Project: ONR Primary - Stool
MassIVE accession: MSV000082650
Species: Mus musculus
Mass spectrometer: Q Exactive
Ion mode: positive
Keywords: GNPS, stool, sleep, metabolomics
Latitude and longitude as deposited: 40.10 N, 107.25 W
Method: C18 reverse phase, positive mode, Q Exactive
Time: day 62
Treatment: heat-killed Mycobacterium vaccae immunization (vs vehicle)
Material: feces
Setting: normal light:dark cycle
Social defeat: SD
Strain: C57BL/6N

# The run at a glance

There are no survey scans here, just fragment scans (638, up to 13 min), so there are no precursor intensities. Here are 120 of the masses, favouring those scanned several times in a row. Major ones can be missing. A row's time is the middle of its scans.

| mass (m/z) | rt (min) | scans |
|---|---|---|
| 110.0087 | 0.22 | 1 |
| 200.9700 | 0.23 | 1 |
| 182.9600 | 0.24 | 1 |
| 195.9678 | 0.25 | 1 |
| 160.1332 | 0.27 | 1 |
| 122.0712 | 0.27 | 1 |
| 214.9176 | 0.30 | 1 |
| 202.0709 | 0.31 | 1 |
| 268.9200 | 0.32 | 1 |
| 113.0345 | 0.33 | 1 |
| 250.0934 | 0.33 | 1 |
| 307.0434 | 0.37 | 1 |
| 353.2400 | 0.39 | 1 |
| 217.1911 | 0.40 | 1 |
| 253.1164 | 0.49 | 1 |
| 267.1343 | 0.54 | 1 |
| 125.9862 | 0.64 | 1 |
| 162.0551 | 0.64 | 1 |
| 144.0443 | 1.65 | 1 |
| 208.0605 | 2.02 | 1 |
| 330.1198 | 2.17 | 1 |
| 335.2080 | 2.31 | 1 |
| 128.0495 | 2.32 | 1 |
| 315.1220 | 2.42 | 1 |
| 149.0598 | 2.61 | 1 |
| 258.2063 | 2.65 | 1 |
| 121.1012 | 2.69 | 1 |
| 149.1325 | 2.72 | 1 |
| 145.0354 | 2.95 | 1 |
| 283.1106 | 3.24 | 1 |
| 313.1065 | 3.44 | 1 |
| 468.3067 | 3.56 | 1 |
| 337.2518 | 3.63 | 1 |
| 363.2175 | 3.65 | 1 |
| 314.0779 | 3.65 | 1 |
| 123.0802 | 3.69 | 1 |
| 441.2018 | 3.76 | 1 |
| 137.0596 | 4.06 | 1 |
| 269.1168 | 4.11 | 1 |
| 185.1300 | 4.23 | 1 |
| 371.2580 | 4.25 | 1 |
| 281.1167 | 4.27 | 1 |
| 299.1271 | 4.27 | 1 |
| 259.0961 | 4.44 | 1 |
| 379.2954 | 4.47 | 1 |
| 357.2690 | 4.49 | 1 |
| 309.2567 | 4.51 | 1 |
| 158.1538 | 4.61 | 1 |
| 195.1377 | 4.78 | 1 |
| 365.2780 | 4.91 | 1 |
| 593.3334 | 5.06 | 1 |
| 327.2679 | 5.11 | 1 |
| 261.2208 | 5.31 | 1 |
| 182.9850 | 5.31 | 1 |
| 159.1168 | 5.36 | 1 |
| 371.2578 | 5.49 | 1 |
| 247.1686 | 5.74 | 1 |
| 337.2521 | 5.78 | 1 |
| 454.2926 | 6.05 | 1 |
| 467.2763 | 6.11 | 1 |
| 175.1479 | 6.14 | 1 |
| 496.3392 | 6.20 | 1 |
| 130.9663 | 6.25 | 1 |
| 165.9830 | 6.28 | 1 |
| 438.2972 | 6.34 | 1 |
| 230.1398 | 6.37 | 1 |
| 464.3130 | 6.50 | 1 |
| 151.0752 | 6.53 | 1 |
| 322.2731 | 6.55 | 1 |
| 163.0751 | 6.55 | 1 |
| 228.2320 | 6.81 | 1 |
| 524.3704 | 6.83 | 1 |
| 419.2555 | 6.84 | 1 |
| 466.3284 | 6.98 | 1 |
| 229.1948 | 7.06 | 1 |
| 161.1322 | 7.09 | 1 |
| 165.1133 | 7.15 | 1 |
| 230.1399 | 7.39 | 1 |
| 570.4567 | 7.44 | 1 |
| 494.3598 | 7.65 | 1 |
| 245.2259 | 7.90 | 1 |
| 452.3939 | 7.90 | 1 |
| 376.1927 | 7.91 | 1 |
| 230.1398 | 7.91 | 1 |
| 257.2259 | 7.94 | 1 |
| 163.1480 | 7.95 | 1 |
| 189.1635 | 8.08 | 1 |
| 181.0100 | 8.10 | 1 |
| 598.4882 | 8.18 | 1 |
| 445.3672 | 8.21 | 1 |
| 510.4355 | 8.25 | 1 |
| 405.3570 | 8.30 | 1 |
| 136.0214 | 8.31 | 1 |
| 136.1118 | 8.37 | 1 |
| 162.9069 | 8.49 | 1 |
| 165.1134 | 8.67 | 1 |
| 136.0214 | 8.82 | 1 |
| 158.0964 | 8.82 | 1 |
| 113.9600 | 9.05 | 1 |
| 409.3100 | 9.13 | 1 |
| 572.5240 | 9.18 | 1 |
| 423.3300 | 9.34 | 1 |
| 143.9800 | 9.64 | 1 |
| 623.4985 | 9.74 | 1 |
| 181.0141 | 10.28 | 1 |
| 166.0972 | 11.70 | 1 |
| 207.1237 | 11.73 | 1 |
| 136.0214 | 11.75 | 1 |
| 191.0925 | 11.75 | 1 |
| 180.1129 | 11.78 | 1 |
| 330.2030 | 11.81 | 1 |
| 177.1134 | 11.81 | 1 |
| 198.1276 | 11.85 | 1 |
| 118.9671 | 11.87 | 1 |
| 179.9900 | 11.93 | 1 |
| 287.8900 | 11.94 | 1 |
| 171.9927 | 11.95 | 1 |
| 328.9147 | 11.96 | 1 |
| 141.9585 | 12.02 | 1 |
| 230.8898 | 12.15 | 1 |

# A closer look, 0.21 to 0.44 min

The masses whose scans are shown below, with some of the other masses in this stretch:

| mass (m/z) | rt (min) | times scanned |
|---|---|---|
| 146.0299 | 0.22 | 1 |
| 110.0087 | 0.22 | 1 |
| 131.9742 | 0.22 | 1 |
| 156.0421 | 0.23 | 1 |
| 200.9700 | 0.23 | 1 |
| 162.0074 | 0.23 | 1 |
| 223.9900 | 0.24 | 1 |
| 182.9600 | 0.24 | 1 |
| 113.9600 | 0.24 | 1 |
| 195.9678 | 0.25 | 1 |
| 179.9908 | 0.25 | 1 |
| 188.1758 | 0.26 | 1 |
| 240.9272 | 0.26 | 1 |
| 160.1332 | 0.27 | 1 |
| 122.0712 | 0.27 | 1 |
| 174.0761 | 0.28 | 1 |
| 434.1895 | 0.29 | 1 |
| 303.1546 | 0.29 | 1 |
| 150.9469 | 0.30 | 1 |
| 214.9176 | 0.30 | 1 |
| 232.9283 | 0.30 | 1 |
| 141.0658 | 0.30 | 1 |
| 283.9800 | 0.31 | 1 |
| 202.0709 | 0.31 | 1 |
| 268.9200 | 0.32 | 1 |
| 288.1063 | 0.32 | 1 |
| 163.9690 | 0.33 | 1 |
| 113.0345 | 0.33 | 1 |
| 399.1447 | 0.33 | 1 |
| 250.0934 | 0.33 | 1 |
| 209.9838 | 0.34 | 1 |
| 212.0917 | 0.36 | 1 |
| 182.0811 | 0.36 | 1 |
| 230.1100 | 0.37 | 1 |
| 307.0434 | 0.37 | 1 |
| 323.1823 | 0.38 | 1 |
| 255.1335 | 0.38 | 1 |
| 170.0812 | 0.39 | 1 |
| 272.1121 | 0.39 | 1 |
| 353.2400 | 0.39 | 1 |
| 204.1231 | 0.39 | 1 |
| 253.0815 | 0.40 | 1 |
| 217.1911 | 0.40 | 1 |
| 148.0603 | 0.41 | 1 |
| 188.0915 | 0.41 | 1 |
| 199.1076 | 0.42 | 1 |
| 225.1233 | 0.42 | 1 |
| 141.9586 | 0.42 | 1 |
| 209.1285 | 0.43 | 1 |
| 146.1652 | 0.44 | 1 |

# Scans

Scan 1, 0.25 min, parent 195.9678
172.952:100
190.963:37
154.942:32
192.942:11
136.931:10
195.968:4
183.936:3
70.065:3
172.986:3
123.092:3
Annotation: Likely inorganic or metal-containing ion.

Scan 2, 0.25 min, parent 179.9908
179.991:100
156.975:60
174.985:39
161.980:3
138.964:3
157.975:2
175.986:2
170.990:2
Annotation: Likely inorganic or metal-containing ion.

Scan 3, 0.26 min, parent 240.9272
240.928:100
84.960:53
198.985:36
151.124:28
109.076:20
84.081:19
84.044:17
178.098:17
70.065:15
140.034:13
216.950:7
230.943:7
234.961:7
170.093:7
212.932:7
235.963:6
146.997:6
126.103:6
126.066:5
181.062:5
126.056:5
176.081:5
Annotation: Losses from the precursor: CO to 212.932. No confident formula. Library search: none.

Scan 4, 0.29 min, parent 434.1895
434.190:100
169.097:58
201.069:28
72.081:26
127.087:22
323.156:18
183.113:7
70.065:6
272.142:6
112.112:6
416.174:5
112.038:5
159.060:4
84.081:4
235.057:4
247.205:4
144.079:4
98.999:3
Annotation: Best ion formula, uncertain: C17H32N5O4S2+.
Fragment ions:
  70.065 C4H8N+
  72.081 C4H10N+
  84.081 C5H10N+
  112.038 C5H6NO2+
  112.112 C7H14N+
  127.087 C6H11N2O+
  169.097 C8H13N2O2+
  183.113 C9H15N2O2+
  272.142 C12H22N3O2S+
  323.156 C12H27N4O2S2+
  434.190 C17H32N5O4S2+ (precursor)

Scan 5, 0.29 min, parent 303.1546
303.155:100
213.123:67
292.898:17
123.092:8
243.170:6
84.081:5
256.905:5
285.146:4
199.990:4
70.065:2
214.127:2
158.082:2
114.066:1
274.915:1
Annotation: Best ion formula, uncertain: C13H23N2O6+. This scan alone may not settle the call.
Fragment ions:
  84.081 C5H10N+
  123.092 C7H11N2+
  213.123 C10H17N2O3+ loss of C3H6O3
  303.155 C13H23N2O6+ (precursor)

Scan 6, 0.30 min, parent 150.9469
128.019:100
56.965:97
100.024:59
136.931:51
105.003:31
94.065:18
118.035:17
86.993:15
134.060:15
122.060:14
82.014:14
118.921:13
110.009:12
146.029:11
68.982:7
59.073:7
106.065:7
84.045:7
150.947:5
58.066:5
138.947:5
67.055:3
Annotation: Losses from the precursor: CH4O to 118.921. No confident formula. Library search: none.

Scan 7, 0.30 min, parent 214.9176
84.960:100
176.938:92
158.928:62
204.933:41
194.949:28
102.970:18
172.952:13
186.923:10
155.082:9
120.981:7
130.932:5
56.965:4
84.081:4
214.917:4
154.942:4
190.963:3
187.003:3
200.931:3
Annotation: Likely inorganic or metal-containing ion.

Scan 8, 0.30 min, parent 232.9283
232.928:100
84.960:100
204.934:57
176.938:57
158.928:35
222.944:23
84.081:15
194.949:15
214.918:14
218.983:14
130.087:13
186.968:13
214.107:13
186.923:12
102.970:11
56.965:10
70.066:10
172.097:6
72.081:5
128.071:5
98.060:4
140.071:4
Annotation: Likely inorganic or metal-containing ion.

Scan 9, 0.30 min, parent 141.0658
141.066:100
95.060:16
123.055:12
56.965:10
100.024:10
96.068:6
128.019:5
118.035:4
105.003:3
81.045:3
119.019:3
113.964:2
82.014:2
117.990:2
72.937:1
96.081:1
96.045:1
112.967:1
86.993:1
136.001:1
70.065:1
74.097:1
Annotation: Ion C6H9N2O2+, likely [M+H]+ of C6H8N2O2; structure open.

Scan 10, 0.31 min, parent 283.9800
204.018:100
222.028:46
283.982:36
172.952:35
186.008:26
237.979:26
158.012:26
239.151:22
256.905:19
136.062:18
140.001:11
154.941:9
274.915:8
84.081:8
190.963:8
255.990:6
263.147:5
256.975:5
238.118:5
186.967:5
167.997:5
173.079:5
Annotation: No confident formula. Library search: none.

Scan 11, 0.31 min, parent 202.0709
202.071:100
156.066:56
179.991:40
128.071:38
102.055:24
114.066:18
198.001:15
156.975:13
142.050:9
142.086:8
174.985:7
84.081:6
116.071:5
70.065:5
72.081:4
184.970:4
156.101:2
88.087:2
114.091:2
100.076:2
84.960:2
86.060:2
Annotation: Ion C8H12NO5+, likely [M+H]+ of C8H11NO5; structure open.
Fragment ions:
  70.065 C4H8N+
  72.081 C4H10N+
  84.081 C5H10N+
  102.055 C4H8NO2+
  128.071 C6H10NO2+ loss of C2H2O3
  142.050 C6H8NO3+ loss of C2H4O2
  156.066 C7H10NO3+ loss of CH2O2
  202.071 C8H12NO5+ (precursor)

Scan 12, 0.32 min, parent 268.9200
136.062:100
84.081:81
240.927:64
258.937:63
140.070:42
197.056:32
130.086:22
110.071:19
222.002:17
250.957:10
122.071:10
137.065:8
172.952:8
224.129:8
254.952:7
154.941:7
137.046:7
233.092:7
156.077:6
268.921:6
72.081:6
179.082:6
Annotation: No confident formula. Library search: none.

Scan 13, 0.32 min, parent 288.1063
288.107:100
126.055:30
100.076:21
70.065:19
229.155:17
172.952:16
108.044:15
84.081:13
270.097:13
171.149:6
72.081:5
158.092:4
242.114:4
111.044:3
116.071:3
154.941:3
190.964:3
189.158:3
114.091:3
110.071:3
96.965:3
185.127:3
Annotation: Losses from the precursor: H2O to 270.097, C6H12O6 to 108.044. Formula candidates: C12H18NO7+, score 0.68. If right, neutral C12H17NO7, [M+H]+. Assuming C12H18NO7+: peaks explained: 270.097 C12H16NO6+, 126.055 C6H8NO2+, 116.071 C5H10NO2+, 114.091 C6H12NO+, 111.044 C6H7O2+, 108.044 C6H6NO+, 100.076 C5H10NO+, 84.081 C5H10N+, 72.081 C4H10N+, 70.065 C4H8N+. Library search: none.

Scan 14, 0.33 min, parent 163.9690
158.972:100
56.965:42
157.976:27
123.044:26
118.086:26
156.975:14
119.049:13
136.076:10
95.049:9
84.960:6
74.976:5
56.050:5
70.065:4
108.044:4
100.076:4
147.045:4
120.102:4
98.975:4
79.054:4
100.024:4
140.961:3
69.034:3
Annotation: No confident formula. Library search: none.

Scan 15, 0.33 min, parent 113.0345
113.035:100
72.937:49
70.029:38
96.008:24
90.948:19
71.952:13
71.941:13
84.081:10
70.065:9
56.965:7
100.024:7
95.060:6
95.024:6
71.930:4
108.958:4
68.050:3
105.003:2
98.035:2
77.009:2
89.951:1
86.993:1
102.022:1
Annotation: [M+H]+ of C4H4N2O2, probably Uracil, O=c1cc[nH]c(=O)[nH]1.

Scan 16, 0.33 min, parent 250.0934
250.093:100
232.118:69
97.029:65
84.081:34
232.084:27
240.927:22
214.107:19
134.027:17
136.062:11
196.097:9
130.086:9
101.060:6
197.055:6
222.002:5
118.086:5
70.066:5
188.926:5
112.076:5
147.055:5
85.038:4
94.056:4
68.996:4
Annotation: Ion formula C10H12N5O3+; adduct and structure open. Possibly formed in the source.

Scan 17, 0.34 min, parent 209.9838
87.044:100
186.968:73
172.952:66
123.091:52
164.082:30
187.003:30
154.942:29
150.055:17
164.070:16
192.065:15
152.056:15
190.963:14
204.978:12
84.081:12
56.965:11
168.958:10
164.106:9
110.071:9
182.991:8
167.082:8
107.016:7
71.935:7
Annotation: No confident formula. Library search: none.

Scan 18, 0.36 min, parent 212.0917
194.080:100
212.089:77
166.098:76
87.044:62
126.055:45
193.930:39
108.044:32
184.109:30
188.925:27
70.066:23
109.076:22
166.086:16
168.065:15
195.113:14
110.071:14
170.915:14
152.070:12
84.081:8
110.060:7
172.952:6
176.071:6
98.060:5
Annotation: Ion C10H14NO4+, likely [M+H]+ of C10H13NO4; structure open.
Candidates for C10H13NO4 [M+H]+, with the chance of each:
  4-[2-formyl-5-(hydroxymethyl)pyrrol-1-yl]butanoic acid, O=Cc1ccc(CO)n1CCCC(=O)O (0.14)
  other (0.86)
Fragment ions:
  70.066 C4H8N+
  84.081 C5H10N+
  87.044 C4H7O2+
  98.060 C5H8NO+
  108.044 C6H6NO+
  110.060 C6H8NO+
  126.055 C6H8NO2+ loss of C4H6O2
  152.070 C8H10NO2+ loss of C2H4O2
  166.086 C9H12NO2+ loss of CH2O2
  168.065 C8H10NO3+ loss of C2H4O
  176.071 C10H10NO2+ loss of 2 H2O
  194.080 C10H12NO3+ loss of H2O
  212.089 C10H14NO4+ (precursor)

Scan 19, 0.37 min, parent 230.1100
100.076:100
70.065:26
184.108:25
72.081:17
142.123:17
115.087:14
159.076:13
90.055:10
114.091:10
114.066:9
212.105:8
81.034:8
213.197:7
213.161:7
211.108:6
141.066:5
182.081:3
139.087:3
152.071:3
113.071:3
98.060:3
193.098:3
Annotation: Low-mass fragments fit 115.087 C5H11N2O+, 100.076 C5H10NO+, 90.055 C3H8NO2+, 72.081 C4H10N+, 70.065 C4H8N+. Often a marker: 70.065 (proline immonium); isomers are possible. No confident formula. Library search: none.

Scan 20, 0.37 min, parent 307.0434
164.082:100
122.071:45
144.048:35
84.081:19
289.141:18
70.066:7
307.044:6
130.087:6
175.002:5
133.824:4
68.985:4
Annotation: Low-mass fragments fit 130.087 C6H12NO2+, 122.071 C6H8N3+, 84.081 C5H10N+, 70.066 C4H8N+. Often a marker: 84.081 (lysine or pipecolate immonium); isomers are possible. No confident formula. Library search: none.

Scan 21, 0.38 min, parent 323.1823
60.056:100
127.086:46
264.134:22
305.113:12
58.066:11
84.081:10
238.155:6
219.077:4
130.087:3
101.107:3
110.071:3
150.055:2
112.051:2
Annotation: Best ion formula, uncertain: C14H23N6O3+.
Fragment ions:
  58.066 C3H8N+
  84.081 C5H10N+
  127.086 C6H11N2O+
  238.155 C12H20N3O2+ loss of C2H3N3O
  264.134 C13H18N3O3+ loss of CH5N3

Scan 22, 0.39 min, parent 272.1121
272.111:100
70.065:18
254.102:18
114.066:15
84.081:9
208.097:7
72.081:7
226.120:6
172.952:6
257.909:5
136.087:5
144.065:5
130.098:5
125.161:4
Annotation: Best ion formula, uncertain: C12H18NO6+. Another ion of the same compound would help confirm this.
Fragment ions:
  70.065 C4H8N+
  72.081 C4H10N+
  84.081 C5H10N+
  144.065 C6H10NO3+
  208.097 C11H14NO3+ loss of CH2O2 + H2O
  254.102 C12H16NO5+ loss of H2O
  272.111 C12H18NO6+ (precursor)

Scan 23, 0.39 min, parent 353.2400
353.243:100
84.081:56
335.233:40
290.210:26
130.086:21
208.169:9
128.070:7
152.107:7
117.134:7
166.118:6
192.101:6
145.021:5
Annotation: Best ion formula, uncertain: C19H33N2O4+.
Fragment ions:
  84.081 C5H10N+
  128.070 C6H10NO2+
  130.086 C6H12NO2+
  152.107 C9H14NO+
  192.101 C11H14NO2+
  208.169 C13H22NO+
  335.233 C19H31N2O3+ loss of H2O
  353.243 C19H33N2O4+ (precursor)

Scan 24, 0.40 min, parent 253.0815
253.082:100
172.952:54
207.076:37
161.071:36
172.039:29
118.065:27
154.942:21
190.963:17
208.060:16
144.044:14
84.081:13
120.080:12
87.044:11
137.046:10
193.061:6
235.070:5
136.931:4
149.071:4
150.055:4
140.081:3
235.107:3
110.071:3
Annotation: Ion formula C11H13N2O5+; adduct and structure open.
Fragment ions:
  84.081 C5H10N+
  87.044 C4H7O2+
  118.065 C8H8N+
  120.080 C8H10N+
  144.044 C9H6NO+
  149.071 C8H9N2O+
  150.055 C8H8NO2+
  161.071 C9H9N2O+ loss of C2H4O4
  172.039 C10H6NO2+
  193.061 C9H9N2O3+ loss of C2H4O2
  207.076 C10H11N2O3+ loss of CH2O2
  208.060 C10H10NO4+ loss of CH3NO
  235.070 C11H11N2O4+ loss of H2O
  253.082 C11H13N2O5+ (precursor)

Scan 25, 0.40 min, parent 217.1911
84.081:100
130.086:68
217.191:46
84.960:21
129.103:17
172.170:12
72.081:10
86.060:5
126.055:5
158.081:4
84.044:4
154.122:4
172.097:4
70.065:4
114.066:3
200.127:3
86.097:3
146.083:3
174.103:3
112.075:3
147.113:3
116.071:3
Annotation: Tentatively CCCC(C)NC(CCCCN)C(=O)O (C11H24N2O2, [M+H]+).
Candidates for C11H24N2O2 [M+H]+, with the chance of each:
  CCCC(C)NC(CCCCN)C(=O)O (0.54)
  2-amino-6-(pentan-2-ylamino)hexanoic acid, CCCC(C)NCCCCC(N)C(=O)O (0.05)
  other (0.41)
Fragment ions:
  72.081 C4H10N+
  84.081 C5H10N+
  86.060 C4H8NO+
  129.103 C6H13N2O+ loss of C5H12O
  130.086 C6H12NO2+ loss of C5H13N
  172.170 C10H22NO+ loss of CH3NO
  217.191 C11H25N2O2+ (precursor)

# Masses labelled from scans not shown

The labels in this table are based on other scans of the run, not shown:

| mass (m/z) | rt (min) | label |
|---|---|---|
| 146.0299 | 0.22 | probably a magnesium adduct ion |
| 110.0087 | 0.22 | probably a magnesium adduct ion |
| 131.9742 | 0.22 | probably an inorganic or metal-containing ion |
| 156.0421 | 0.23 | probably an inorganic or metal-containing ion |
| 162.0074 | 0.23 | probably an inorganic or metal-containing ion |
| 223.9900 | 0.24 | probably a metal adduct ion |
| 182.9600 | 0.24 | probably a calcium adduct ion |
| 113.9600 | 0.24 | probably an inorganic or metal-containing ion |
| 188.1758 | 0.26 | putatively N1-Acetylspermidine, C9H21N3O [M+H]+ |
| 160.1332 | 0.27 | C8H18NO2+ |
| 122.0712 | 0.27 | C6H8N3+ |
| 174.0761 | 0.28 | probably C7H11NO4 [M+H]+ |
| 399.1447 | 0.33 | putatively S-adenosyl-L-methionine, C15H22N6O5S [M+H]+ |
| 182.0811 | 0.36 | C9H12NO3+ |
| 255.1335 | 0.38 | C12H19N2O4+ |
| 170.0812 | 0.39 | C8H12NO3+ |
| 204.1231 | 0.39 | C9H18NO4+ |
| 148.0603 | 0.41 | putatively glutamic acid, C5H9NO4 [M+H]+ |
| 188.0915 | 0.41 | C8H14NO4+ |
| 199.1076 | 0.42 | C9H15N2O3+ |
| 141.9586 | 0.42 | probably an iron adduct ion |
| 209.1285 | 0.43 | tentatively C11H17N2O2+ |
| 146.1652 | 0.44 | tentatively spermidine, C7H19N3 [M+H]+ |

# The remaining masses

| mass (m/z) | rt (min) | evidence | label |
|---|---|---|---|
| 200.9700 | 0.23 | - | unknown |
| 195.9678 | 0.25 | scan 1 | probably an inorganic or metal-containing ion |
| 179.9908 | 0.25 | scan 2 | probably an inorganic or metal-containing ion |
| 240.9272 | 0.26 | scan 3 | unknown |
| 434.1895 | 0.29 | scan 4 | tentatively C17H32N5O4S2+ |
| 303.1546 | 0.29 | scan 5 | tentatively C13H23N2O6+ |
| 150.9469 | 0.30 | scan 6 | unknown |
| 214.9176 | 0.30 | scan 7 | probably an inorganic or metal-containing ion |
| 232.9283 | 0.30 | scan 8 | probably an inorganic or metal-containing ion |
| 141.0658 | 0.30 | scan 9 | probably C6H8N2O2 [M+H]+ |
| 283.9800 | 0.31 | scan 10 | unknown |
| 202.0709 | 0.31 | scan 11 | probably C8H11NO5 [M+H]+ |
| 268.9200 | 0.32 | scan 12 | unknown |
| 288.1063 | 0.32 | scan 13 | unknown |
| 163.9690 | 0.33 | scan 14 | unknown |
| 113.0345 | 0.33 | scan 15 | likely Uracil, C4H4N2O2 [M+H]+ |
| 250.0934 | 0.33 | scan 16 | probably C10H12N5O3+ |
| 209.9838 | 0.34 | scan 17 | unknown |
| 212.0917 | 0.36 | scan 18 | probably C10H13NO4 [M+H]+ |
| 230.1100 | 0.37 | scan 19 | unknown |
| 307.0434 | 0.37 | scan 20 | unknown |
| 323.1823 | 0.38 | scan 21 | tentatively C14H23N6O3+ |
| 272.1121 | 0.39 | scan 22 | tentatively C12H18NO6+ |
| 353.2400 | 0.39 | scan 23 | tentatively C19H33N2O4+ |
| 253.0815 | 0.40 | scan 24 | C11H13N2O5+ |
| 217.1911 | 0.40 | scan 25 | tentatively CCCC(C)NC(CCCCN)C(=O)O, C11H24N2O2 [M+H]+ |
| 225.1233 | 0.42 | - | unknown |